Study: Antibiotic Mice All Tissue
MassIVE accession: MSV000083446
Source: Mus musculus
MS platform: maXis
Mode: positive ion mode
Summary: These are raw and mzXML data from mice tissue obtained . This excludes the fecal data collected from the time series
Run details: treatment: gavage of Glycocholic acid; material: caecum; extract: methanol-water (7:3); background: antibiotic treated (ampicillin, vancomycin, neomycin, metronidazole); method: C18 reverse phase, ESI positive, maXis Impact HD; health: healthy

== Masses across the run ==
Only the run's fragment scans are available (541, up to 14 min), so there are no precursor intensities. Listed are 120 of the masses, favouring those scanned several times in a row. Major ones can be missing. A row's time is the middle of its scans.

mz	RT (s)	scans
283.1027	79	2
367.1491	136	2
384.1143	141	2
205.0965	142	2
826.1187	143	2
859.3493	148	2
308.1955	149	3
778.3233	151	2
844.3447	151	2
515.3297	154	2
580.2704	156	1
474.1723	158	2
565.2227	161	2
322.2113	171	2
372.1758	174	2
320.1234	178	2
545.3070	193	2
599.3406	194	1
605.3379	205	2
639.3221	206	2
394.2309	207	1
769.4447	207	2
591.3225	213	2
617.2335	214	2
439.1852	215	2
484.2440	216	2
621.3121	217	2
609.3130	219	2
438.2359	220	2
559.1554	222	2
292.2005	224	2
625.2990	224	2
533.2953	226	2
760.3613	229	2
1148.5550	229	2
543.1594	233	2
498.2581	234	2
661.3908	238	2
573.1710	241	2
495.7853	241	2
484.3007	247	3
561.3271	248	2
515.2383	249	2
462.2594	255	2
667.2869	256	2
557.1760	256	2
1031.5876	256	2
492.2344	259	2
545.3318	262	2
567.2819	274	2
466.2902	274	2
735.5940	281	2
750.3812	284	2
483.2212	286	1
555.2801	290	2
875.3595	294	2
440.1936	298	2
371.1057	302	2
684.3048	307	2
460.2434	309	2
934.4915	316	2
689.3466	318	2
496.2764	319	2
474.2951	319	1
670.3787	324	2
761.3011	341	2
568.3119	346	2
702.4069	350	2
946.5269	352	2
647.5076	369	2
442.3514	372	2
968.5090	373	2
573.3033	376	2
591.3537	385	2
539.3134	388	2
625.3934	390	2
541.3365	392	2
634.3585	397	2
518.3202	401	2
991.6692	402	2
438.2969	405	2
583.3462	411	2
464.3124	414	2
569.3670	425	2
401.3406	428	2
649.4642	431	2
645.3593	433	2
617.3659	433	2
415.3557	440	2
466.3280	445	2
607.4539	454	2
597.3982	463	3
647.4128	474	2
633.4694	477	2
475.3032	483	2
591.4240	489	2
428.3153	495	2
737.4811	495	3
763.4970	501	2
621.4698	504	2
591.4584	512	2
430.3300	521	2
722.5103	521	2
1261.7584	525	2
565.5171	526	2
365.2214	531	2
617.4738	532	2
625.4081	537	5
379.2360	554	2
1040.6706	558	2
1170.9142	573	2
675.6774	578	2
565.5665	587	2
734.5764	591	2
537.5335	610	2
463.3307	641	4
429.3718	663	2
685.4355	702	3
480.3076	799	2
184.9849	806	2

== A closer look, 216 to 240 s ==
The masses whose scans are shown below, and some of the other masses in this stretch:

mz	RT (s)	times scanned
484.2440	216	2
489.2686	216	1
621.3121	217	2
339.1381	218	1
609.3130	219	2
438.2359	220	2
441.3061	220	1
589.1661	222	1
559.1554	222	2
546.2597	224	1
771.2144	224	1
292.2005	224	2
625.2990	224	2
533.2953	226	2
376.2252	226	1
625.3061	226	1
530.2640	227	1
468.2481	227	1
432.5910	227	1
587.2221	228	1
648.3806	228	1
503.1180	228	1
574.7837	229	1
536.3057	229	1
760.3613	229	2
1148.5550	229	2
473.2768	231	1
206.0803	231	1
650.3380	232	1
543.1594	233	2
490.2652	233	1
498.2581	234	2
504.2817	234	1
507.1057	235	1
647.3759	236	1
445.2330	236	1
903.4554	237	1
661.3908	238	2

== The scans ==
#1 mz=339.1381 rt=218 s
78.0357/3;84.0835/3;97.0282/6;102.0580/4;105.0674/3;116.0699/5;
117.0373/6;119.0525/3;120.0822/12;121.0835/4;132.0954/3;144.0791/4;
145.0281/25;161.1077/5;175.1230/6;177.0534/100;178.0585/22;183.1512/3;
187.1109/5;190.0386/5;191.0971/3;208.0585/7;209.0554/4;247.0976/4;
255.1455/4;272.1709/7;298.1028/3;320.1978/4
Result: By mass alone: 116.0699 C5H10NO2+, 97.0282 C5H5O2+.

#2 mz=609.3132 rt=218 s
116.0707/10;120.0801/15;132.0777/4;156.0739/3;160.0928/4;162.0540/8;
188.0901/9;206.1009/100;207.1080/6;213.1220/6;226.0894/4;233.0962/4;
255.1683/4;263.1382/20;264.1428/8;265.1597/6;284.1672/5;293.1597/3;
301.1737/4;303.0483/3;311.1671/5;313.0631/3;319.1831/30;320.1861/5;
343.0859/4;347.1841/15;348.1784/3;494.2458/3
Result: By mass alone: 120.0801 C8H10N+, 116.0707 C5H10NO2+. Possible markers: 120.0801 (phenylalanine immonium).

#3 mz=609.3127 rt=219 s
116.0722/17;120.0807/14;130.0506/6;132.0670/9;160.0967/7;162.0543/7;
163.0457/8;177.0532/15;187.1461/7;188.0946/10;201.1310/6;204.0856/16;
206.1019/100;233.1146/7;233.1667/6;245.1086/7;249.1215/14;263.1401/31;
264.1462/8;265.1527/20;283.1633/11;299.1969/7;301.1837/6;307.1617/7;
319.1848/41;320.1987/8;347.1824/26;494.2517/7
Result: By mass alone: 160.0967 C7H14NO3+, 120.0807 C8H10N+.

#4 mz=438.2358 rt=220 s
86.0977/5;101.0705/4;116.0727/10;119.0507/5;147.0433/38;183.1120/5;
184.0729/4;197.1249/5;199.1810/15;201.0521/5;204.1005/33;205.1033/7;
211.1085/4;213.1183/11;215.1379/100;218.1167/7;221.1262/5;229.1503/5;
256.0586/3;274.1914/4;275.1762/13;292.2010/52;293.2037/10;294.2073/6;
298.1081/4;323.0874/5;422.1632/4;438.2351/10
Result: [M+H]+ of C25H31N3O4; best candidate, uncertain: Dicoumaroyl Spermidine, O=C(C=Cc1ccc(O)cc1)NCCCCNCCCNC(=O)C=Cc1ccc(O)cc1. Confidence 0.53.
Chance of each structure for C25H31N3O4 [M+H]+:
- Dicoumaroyl Spermidine, O=C(C=Cc1ccc(O)cc1)NCCCCNCCCNC(=O)C=Cc1ccc(O)cc1 (53%)
- none of these (47%)
Peak assignments:
- 438.2351 = C25H32N3O4+ (precursor)
- 292.2010 = C16H26N3O2+
- 274.1914 = C16H24N3O+
- 218.1167 = C13H16NO2+
- 215.1379 = C10H19N2O3+
- 204.1005 = C12H14NO2+
- 183.1120 = C9H15N2O2+
- 147.0433 = C9H7O2+

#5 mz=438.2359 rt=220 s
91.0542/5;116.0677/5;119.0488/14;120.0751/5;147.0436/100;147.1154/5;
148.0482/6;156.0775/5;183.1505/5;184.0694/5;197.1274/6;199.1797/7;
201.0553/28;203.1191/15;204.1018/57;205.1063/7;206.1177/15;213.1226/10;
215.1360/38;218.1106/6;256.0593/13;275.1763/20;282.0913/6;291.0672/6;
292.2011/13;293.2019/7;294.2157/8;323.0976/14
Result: Tentatively Dicoumaroyl Spermidine, O=C(C=Cc1ccc(O)cc1)NCCCCNCCCNC(=O)C=Cc1ccc(O)cc1 or a related isomer (C25H31N3O4, [M+H]+). Confidence 0.55.
Chance of each structure for C25H31N3O4 [M+H]+:
- Dicoumaroyl Spermidine, O=C(C=Cc1ccc(O)cc1)NCCCCNCCCNC(=O)C=Cc1ccc(O)cc1 (25%)
- O=C1CC(c2ccc(O)cc2)NCCCN(C(=O)C=Cc2ccc(O)cc2)CCCCN1 (11%)
- O=C1CC(c2ccc(O)cc2)NCCCCN(C(=O)C=Cc2ccc(O)cc2)CCCN1 (in silico) (3%)
- none of these (61%)
Peak assignments:
- 292.2011 = C16H26N3O2+
- 256.0593 = C14H10NO4+
- 213.1226 = C10H17N2O3+
- 206.1177 = C12H16NO2+
- 204.1018 = C12H14NO2+
- 199.1797 = C11H23N2O+
- 197.1274 = C10H17N2O2+
- 147.1154 = C11H15+
- 147.0436 = C9H7O2+
- 119.0488 = C8H7O+
- 91.0542 = C7H7+

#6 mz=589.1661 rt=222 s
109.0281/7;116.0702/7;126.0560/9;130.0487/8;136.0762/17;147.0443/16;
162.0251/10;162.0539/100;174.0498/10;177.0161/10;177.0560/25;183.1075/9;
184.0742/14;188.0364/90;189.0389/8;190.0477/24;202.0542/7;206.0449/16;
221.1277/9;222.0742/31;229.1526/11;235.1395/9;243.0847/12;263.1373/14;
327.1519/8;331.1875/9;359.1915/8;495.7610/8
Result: By mass alone: 116.0702 C5H10NO2+, 109.0281 C6H5O2+.

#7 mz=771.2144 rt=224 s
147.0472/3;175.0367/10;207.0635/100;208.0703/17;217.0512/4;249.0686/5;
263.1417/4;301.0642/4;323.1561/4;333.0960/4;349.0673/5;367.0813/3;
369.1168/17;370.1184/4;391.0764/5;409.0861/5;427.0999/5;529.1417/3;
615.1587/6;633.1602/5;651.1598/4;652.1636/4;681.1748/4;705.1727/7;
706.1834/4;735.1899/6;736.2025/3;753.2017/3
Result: The ion is C37H39O18+.

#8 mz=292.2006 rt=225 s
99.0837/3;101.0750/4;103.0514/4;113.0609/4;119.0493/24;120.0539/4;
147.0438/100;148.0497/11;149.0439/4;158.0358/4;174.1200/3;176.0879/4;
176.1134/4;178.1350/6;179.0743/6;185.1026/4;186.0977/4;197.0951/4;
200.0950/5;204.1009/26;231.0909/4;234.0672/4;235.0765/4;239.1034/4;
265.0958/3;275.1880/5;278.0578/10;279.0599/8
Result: Tentative composition C16H26N3O2+. May be an in-source fragment. Confidence 0.62.
Peak assignments:
- 204.1009 = C12H14NO2+ (loss of C4H12N2)
- 147.0438 = C9H7O2+
- 119.0493 = C8H7O+

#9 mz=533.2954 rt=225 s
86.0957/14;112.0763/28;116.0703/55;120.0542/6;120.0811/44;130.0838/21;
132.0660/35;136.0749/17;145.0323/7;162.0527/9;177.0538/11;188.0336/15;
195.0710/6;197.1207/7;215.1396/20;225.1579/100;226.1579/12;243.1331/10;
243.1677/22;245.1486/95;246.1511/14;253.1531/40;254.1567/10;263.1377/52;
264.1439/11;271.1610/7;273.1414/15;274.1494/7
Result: Likely formula C27H40N4O7 ([M+H]+, ion C27H41N4O7+). Confidence 0.72.
Peak assignments:
- 271.1610 = C8H23N4O6+
- 263.1377 = C14H19N2O3+
- 253.1531 = C13H21N2O3+
- 245.1486 = C11H21N2O4+
- 243.1331 = C11H19N2O4+
- 226.1579 = C16H20N+
- 195.0710 = C4H11N4O5+
- 188.0336 = C10H6NO3+
- 177.0538 = C10H9O3+
- 136.0749 = C8H10NO+
- 132.0660 = C5H10NO3+
- 120.0811 = C8H10N+
- 116.0703 = C5H10NO2+
- 112.0763 = C6H10NO+
- 86.0957 = C5H12N+

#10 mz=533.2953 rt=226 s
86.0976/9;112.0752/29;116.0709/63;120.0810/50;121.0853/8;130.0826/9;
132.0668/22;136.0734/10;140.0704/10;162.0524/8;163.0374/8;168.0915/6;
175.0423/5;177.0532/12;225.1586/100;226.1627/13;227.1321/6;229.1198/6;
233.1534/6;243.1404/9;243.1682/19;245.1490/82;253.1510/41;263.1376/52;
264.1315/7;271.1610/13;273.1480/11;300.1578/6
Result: Likely formula C27H40N4O7 ([M+H]+, ion C27H41N4O7+). Confidence 0.71.
Peak assignments:
- 300.1578 = C18H22NO3+
- 273.1480 = C17H21O3+
- 271.1610 = C8H23N4O6+
- 263.1376 = C14H19N2O3+
- 245.1490 = C11H21N2O4+
- 233.1534 = C15H21O2+
- 225.1586 = C12H21N2O2+
- 140.0704 = C7H10NO2+
- 120.0810 = C8H10N+
- 116.0709 = C5H10NO2+
- 112.0752 = C6H10NO+

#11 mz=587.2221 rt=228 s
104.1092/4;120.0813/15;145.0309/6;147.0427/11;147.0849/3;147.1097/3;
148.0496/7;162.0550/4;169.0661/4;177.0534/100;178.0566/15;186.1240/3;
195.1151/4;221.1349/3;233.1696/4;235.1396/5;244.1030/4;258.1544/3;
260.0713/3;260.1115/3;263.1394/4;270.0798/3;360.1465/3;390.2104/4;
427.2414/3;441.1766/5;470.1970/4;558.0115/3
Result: Likely formula C29H34N2O11 ([M+H]+, ion C29H35N2O11+). This scan alone may not settle the call. Confidence 0.88.
Peak assignments:
- 244.1030 = C7H18NO8+
- 177.0534 = C10H9O3+
- 147.0427 = C9H7O2+
- 120.0813 = C8H10N+

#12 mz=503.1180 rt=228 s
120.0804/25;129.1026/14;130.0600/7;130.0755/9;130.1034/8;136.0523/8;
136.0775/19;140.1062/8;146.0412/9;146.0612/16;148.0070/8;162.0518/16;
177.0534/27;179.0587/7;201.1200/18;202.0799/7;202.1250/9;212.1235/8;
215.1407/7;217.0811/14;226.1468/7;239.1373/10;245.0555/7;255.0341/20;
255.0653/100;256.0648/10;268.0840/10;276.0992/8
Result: By mass alone: 120.0804 C8H10N+. Possible markers: 120.0804 (phenylalanine immonium).

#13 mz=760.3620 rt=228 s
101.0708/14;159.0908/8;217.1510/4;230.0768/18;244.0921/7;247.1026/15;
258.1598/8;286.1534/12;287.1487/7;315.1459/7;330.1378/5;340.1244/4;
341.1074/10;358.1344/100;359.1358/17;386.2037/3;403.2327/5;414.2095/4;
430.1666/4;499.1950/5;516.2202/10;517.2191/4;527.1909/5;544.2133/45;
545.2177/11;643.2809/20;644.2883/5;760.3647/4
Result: Likely formula C34H49N9O11 ([M+H]+, ion C34H50N9O11+). Confidence 0.88. Likely class: Polypeptides.
Chance of each structure for C34H49N9O11 [M+H]+:
- CC(C)C(NC(=O)C(NC(=O)C(Cc1c[nH]c2ccccc12)NC(=O)C(CCC(N)=O)NC(=O)C(CC(=O)O)NC(=O)C(N)CC(N)=O)C(C)C)C(=O)O (in silico) (20%)
- none of these (80%)
Peak assignments:
- 760.3647 = C34H50N9O11+ (precursor)
- 644.2883 = C31H42N5O10+
- 643.2809 = C29H39N8O9+
- 544.2133 = C24H30N7O8+
- 499.1950 = C27H31O9+
- 330.1378 = C11H24NO10+
- 286.1534 = C16H20N3O2+
- 258.1598 = C15H20N3O+
- 247.1026 = C8H15N4O5+
- 244.0921 = C9H14N3O5+
- 159.0908 = C10H11N2+
- 101.0708 = C4H9N2O+

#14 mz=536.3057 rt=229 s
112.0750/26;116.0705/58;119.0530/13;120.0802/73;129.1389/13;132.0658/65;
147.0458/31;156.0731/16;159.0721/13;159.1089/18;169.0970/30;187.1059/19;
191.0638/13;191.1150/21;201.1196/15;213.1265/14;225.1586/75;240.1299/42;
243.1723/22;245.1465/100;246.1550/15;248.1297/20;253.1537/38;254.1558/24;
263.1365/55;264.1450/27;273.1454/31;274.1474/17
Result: By mass alone: 169.0970 C8H13N2O2+, 132.0658 C5H10NO3+, 129.1389 C7H17N2+, 120.0802 C8H10N+, 116.0705 C5H10NO2+. Possible markers: 120.0802 (phenylalanine immonium).

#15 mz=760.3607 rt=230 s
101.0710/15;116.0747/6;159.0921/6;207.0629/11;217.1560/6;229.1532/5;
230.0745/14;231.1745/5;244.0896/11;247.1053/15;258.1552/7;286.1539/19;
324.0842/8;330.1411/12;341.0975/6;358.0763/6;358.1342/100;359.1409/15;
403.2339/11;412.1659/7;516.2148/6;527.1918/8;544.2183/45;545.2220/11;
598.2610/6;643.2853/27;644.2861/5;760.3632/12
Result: Likely formula C34H49N9O11 ([M+H]+, ion C34H50N9O11+). Confidence 0.85.
Chance of each structure for C34H49N9O11 [M+H]+:
- CC(C)C(NC(=O)C(NC(=O)C(Cc1c[nH]c2ccccc12)NC(=O)C(CCC(N)=O)NC(=O)C(CC(=O)O)NC(=O)C(N)CC(N)=O)C(C)C)C(=O)O (in silico) (20%)
- none of these (80%)
Peak assignments:
- 760.3632 = C34H50N9O11+ (precursor)
- 516.2148 = C18H30N9O9+
- 286.1539 = C16H20N3O2+
- 258.1552 = C10H20N5O3+
- 247.1053 = C9H11N8O+
- 231.1745 = C16H23O+
- 229.1532 = C11H21N2O3+
- 159.0921 = C10H11N2+
- 101.0710 = C4H9N2O+

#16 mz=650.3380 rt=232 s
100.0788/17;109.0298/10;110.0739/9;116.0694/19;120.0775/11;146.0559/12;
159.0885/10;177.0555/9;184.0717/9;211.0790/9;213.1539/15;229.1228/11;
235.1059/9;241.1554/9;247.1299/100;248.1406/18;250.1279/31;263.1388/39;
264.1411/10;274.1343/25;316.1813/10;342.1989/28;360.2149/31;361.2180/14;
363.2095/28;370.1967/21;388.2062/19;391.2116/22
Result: Likely formula C31H47N5O10 ([M+H]+, ion C31H48N5O10+). Confidence 0.75.
Peak assignments:
- 391.2116 = C22H31O6+
- 388.2062 = C17H30N3O7+
- 370.1967 = C17H28N3O6+
- 363.2095 = C28H27+
- 360.2149 = C21H30NO4+
- 263.1388 = C14H19N2O3+
- 250.1279 = C10H20NO6+
- 248.1406 = C15H20O3+•
- 247.1299 = C13H17N3O2+•
- 184.0717 = C7H10N3O3+
- 146.0559 = C4H8N3O3+
- 116.0694 = C5H10NO2+

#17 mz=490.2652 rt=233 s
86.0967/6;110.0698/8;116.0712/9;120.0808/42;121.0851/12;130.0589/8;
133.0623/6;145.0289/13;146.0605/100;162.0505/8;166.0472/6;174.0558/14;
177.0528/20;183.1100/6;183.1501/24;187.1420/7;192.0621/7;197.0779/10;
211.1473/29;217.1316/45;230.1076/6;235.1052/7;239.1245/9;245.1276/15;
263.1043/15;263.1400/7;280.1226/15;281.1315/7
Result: Likely formula C24H35N5O6 ([M+H]+, ion C24H36N5O6+). This scan alone may not settle the call. Confidence 0.89.
Peak assignments:
- 263.1043 = C16H13N3O+•
- 245.1276 = C14H17N2O2+
- 217.1316 = C11H15N5+•
- 211.1473 = C16H19+
- 177.0528 = C8H7N3O2+•
- 162.0505 = C4H8N3O4+
- 146.0605 = C9H8NO+
- 145.0289 = C9H5O2+
- 120.0808 = C8H10N+
- 116.0712 = C5H10NO2+
- 86.0967 = C5H12N+

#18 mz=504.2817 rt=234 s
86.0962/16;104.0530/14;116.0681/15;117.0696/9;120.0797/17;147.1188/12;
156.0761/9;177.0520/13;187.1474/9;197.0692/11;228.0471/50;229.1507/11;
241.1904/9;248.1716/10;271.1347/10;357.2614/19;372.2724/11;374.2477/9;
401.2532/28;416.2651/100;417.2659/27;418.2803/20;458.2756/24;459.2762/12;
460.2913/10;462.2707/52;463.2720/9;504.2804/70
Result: Mass differences fit C2H2O to 462.2707, CO2 to 460.2913, CH2O2 to 458.2756, C3H2O3 to 418.2803. By mass alone: 156.0761 C6H10N3O2+, 117.0696 C9H9+, 86.0962 C5H12N+. Possible markers: 86.0962 (leucine or isoleucine immonium).

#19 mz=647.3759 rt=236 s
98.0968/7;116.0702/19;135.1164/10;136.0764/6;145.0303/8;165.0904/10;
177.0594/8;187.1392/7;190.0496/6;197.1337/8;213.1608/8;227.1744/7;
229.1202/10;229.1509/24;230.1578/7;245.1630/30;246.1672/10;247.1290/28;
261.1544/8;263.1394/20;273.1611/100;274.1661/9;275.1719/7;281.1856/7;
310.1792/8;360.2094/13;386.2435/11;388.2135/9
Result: By mass alone: 135.1164 C10H15+, 116.0702 C5H10NO2+, 98.0968 C6H12N+.

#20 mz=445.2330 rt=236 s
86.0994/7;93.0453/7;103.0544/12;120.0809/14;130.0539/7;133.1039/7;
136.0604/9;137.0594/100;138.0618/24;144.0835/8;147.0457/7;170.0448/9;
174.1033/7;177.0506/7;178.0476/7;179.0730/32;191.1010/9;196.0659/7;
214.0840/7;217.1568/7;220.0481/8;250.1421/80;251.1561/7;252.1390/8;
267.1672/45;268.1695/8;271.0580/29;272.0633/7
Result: By mass alone: 120.0809 C8H10N+, 103.0544 C8H7+.

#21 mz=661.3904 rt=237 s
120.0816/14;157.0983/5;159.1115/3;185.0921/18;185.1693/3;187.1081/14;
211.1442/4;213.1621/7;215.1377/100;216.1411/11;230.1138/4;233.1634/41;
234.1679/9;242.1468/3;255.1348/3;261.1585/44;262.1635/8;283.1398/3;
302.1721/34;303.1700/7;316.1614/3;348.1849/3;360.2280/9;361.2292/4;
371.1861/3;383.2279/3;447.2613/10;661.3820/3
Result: Likely formula C33H52N6O8 ([M+H]+, ion C33H53N6O8+). Confidence 0.96.
Chance of each structure for C33H52N6O8 [M+H]+:
- CC(C)CC(NC(=O)C(N)Cc1ccccc1)C(=O)NC(C(=O)NC(CO)C(=O)N1CCCC1C(=O)NC(C(=O)O)C(C)C)C(C)C (in silico) (9%)
- CCC(C)C(NC(=O)C(N)Cc1ccccc1)C(=O)NC(C(=O)NC(CO)C(=O)N1CCCC1C(=O)NC(C(=O)O)C(C)C)C(C)C (in silico) (5%)
- none of these (86%)
Peak assignments:
- 447.2613 = C25H37NO6+•
- 360.2280 = C20H30N3O3+
- 303.1700 = C17H23N2O3+
- 261.1585 = C15H21N2O2+
- 233.1634 = C14H21N2O+
- 230.1138 = C9H16N3O4+
- 215.1377 = C10H19N2O3+
- 187.1081 = C8H15N2O3+
- 185.0921 = C8H13N2O3+

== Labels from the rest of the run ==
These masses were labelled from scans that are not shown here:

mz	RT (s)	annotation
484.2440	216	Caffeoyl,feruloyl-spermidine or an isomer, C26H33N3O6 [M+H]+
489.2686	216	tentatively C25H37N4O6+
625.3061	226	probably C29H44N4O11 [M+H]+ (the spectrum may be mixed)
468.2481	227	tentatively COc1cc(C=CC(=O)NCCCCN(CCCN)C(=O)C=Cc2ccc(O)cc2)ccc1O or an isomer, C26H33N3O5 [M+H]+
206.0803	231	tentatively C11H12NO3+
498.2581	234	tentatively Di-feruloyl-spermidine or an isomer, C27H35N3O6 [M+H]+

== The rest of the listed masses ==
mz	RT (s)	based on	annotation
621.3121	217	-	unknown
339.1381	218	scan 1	unknown
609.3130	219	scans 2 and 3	unknown
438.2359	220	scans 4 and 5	tentatively Dicoumaroyl Spermidine, C25H31N3O4 [M+H]+
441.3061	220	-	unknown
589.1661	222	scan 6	unknown
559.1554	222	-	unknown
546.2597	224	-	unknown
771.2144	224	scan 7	probably C37H39O18+
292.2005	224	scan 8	tentatively C16H26N3O2+
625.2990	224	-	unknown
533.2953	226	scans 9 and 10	probably C27H40N4O7 [M+H]+
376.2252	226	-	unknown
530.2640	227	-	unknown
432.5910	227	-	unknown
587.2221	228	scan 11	probably C29H34N2O11 [M+H]+
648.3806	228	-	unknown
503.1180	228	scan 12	unknown
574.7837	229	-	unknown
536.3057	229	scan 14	unknown
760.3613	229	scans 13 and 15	probably C34H49N9O11 [M+H]+
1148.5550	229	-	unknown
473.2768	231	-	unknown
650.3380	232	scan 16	probably C31H47N5O10 [M+H]+
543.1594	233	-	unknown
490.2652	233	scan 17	probably C24H35N5O6 [M+H]+
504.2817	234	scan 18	unknown
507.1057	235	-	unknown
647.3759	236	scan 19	unknown
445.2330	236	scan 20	unknown
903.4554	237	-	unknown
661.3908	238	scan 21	probably C33H52N6O8 [M+H]+